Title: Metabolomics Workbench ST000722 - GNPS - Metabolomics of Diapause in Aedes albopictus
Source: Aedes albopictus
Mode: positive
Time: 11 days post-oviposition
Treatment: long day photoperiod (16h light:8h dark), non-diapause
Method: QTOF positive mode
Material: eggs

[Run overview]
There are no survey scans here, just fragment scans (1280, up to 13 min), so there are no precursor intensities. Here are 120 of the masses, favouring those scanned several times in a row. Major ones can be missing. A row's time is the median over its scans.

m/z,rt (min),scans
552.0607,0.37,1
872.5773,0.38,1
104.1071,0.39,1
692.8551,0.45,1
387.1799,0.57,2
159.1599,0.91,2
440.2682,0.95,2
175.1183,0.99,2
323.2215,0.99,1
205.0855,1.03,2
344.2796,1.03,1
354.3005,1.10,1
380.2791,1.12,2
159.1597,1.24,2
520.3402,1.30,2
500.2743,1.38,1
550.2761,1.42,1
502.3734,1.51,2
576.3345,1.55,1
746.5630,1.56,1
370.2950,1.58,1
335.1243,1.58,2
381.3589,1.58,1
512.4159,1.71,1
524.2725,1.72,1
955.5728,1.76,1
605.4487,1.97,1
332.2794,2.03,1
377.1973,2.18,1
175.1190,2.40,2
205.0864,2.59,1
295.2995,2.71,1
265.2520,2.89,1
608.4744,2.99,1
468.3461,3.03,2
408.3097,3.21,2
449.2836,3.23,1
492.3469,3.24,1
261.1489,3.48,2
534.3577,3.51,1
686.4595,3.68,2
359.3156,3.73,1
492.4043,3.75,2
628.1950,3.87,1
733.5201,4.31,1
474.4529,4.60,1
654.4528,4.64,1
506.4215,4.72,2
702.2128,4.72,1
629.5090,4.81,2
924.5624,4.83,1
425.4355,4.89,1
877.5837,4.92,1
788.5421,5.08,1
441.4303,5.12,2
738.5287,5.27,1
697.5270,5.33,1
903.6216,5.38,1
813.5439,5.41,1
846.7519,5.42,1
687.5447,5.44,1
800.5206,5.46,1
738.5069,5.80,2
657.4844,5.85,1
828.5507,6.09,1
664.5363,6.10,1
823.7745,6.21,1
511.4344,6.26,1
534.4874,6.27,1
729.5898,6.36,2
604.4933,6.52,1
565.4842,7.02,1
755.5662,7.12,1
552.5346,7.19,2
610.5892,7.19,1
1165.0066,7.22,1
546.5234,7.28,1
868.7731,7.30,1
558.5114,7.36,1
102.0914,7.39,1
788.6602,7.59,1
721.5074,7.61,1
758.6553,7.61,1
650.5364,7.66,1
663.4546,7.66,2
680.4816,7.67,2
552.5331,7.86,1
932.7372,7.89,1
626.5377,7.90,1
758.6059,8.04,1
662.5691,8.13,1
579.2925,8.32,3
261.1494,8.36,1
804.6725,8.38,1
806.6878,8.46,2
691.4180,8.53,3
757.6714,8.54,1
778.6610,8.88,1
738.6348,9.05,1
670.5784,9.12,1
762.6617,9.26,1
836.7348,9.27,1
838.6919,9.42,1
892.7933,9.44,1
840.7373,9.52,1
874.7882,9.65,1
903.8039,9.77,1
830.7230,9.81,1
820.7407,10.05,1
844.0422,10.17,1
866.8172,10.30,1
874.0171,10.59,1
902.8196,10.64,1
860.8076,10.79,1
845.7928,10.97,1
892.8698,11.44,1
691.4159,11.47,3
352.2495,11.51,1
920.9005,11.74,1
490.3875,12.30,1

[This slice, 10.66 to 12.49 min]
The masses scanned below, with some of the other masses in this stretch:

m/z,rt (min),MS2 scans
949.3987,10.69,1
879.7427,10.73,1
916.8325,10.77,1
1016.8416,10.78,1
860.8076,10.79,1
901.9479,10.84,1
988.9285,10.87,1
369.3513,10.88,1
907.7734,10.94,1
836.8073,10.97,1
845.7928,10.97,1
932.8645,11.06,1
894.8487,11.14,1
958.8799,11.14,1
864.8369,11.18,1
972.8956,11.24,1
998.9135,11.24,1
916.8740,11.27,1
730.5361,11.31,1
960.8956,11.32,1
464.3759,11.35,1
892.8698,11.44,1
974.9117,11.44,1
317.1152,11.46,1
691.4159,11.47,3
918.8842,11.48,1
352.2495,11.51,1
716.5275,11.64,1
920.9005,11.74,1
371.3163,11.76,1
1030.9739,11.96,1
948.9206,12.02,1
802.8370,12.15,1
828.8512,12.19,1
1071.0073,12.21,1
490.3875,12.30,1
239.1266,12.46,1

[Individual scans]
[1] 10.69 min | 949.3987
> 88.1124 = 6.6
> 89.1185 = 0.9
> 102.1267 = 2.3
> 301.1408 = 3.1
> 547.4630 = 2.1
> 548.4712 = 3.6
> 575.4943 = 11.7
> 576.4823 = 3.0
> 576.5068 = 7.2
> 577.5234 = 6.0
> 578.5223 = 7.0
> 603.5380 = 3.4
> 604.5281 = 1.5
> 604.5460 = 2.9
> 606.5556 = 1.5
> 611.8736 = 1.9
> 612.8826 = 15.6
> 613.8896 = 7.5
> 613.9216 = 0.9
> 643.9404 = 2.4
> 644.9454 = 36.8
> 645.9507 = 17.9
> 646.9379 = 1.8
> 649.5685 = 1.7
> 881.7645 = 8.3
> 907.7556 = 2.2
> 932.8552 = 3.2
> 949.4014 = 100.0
Fragments with one fitting formula: 102.1267 C6H16N+, 88.1124 C5H14N+.

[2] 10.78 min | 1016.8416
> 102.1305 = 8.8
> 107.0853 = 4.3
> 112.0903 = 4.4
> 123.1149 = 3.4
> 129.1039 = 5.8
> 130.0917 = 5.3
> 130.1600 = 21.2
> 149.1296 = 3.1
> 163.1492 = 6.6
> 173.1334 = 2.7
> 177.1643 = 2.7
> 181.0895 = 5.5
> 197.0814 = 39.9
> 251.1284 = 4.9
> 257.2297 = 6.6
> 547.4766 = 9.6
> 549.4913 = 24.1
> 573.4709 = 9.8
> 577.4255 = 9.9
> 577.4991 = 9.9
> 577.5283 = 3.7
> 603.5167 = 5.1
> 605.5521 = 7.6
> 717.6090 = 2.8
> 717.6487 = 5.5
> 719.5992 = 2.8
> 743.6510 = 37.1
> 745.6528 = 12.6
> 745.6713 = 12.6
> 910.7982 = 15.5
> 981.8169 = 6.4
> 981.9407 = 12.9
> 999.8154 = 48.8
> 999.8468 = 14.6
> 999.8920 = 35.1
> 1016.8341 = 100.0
Mass differences fit NH3 to 999.8154. Fragments with one fitting formula: 173.1334 C13H17+, 163.1492 C12H19+, 130.1600 C8H20N+, 107.0853 C8H11+.

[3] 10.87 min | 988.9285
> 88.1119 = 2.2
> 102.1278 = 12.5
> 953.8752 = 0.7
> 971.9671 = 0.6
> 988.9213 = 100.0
Ion formula probably C63H122NO6+.

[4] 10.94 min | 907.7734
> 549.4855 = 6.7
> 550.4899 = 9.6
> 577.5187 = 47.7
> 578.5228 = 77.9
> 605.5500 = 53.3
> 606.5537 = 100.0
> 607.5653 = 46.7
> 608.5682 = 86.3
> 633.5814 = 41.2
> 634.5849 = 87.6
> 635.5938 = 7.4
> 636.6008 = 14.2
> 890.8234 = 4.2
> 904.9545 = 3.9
Ion formula probably C57H104NaO6+. The call may need more than this one scan.

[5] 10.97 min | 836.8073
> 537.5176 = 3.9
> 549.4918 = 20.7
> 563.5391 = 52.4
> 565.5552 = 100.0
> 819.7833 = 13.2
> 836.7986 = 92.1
Mass differences fit NH3 to 819.7833. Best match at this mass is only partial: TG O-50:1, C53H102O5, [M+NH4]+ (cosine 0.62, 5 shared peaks). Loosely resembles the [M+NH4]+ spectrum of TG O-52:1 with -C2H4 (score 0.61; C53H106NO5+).

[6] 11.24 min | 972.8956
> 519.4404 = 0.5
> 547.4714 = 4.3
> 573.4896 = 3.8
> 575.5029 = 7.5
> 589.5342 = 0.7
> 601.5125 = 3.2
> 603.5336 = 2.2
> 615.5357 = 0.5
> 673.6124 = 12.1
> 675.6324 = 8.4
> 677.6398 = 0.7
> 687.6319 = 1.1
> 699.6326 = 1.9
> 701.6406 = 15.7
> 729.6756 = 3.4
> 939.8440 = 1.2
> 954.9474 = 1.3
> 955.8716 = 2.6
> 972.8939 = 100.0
Lipid: TG 59:3 (C62H114O6, [M+NH4]+).
Peaks: 547.4714 C35H63O4+ | 573.4896 C37H65O4+ | 575.5029 C37H67O4+ | 603.5336 C39H71O4+ | 673.6124 C44H81O4+ | 675.6324 C44H83O4+ | 687.6319 C45H83O4+ | 699.6326 C46H83O4+ | 701.6406 C46H85O4+ | 729.6756 C48H89O4+ | 955.8716 C62H115O6+ (NH3 lost) | 972.8939 precursor

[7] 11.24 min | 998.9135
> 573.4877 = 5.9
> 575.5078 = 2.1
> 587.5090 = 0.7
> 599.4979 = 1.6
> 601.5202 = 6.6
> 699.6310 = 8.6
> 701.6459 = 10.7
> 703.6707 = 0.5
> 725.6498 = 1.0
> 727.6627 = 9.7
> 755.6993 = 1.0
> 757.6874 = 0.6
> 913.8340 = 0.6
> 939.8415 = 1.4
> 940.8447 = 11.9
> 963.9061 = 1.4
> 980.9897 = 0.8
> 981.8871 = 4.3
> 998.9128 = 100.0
triacylglycerol; TG 61:4; C64H116O6; [M+NH4]+.
Peaks: 573.4877 C37H65O4+ | 601.5202 C39H69O4+ | 699.6310 C46H83O4+ | 701.6459 C46H85O4+ | 727.6627 C48H87O4+ | 913.8340 C63H109O3+ | 939.8415 C61H111O6+ (C3H9N lost) | 940.8447 C61H112O6+• | 981.8871 C64H117O6+ (NH3 lost) | 998.9128 precursor

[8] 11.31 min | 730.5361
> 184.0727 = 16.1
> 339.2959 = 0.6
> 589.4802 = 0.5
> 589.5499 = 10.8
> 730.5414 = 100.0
Likely formula C40H76NO8P ([M+H]+, ion C40H77NO8P+). Class: Glycerophospholipids.
Peaks: 184.0727 C5H15NO4P+ | 730.5414 precursor

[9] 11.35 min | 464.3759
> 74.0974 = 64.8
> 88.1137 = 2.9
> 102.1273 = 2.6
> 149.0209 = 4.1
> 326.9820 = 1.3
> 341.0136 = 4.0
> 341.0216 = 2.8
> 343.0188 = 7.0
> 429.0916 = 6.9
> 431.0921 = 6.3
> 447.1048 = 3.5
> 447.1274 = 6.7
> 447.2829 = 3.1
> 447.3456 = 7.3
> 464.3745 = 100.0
Ion formula probably C28H50NO4+. This scan alone may not settle the call.
Peaks: 74.0974 C4H12N+ | 447.3456 C28H47O4+ (NH3 lost) | 464.3745 precursor

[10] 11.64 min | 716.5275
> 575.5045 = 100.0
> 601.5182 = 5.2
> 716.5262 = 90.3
Mass differences fit C2H8NO4P to 575.5045. Ranked ion formulas (unconfirmed): C46H70NO5+, score 0.13.

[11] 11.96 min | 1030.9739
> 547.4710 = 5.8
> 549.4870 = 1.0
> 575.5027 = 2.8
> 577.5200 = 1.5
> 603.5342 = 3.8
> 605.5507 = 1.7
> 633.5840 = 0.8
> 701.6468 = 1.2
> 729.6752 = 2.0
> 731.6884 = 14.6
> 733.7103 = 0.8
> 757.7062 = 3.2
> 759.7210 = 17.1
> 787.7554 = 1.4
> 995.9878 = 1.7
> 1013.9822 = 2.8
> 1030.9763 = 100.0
Likely formula C66H124O6 ([M+NH4]+, ion C66H128NO6+). Class: Glycerolipids.
Peaks: 575.5027 C37H67O4+ | 577.5200 C37H69O4+ | 603.5342 C39H71O4+ | 605.5507 C39H73O4+ | 633.5840 C41H77O4+ | 701.6468 C46H85O4+ | 729.6752 C48H89O4+ | 731.6884 C48H91O4+ | 733.7103 C48H93O4+ | 757.7062 C50H93O4+ | 759.7210 C50H95O4+ | 787.7554 C52H99O4+ | 1030.9763 precursor

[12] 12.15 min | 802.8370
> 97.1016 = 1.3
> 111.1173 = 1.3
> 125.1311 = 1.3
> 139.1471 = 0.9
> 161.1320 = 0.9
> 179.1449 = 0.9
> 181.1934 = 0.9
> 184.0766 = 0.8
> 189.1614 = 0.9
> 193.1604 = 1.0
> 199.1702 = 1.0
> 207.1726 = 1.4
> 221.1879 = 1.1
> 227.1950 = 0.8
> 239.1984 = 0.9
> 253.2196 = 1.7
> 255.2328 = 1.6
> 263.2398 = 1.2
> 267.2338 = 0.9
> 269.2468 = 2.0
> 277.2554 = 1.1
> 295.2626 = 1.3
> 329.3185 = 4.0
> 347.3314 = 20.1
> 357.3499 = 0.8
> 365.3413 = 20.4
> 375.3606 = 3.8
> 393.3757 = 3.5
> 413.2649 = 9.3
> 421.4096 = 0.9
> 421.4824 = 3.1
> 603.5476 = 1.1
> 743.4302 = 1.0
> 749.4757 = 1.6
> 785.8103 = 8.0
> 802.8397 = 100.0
Mass differences fit NH3 to 785.8103. Fragments with one fitting formula: 111.1173 C8H15+, 97.1016 C7H13+.

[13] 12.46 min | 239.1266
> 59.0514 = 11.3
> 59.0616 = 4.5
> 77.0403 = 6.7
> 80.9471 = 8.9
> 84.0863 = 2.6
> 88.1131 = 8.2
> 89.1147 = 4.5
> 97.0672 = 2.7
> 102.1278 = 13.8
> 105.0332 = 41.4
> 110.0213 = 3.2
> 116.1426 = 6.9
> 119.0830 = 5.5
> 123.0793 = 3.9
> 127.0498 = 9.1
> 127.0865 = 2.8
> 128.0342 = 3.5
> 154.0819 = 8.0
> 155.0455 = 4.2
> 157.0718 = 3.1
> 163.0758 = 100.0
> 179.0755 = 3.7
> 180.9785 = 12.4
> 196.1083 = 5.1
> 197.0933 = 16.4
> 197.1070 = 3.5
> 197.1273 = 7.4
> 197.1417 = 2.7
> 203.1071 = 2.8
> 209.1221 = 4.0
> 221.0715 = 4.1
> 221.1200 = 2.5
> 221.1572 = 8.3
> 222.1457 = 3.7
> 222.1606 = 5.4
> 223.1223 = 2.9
Fragments with one fitting formula: 102.1278 C6H16N+, 88.1131 C5H14N+.

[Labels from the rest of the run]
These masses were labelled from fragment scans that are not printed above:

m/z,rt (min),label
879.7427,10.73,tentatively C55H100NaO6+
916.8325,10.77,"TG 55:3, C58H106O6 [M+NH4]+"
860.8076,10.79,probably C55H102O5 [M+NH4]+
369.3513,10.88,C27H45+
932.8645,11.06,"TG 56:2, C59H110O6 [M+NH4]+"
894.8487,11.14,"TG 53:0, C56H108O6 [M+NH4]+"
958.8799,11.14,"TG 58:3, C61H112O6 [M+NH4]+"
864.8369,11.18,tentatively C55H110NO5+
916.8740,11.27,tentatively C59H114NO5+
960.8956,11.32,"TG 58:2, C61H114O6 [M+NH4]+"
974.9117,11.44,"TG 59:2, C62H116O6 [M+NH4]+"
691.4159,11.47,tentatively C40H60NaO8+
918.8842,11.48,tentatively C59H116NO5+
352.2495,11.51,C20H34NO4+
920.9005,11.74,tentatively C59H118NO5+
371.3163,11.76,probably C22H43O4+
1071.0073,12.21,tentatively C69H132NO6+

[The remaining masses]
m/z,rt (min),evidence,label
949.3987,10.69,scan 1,no label
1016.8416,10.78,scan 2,no label
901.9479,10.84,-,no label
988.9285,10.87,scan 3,tentatively C63H122NO6+
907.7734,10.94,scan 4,tentatively C57H104NaO6+
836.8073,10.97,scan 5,no label
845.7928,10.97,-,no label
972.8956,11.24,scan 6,"TG 59:3, C62H114O6 [M+NH4]+"
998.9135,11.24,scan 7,"TG 61:4, C64H116O6 [M+NH4]+"
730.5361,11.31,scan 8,probably C40H76NO8P [M+H]+
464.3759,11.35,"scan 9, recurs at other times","tentatively C28H50NO4+ (perhaps background, or a peak's tail)"
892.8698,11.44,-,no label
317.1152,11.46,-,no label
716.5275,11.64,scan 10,no label
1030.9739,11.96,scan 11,probably C66H124O6 [M+NH4]+
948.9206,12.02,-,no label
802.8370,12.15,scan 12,no label
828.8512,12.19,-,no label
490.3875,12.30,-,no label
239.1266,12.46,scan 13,no label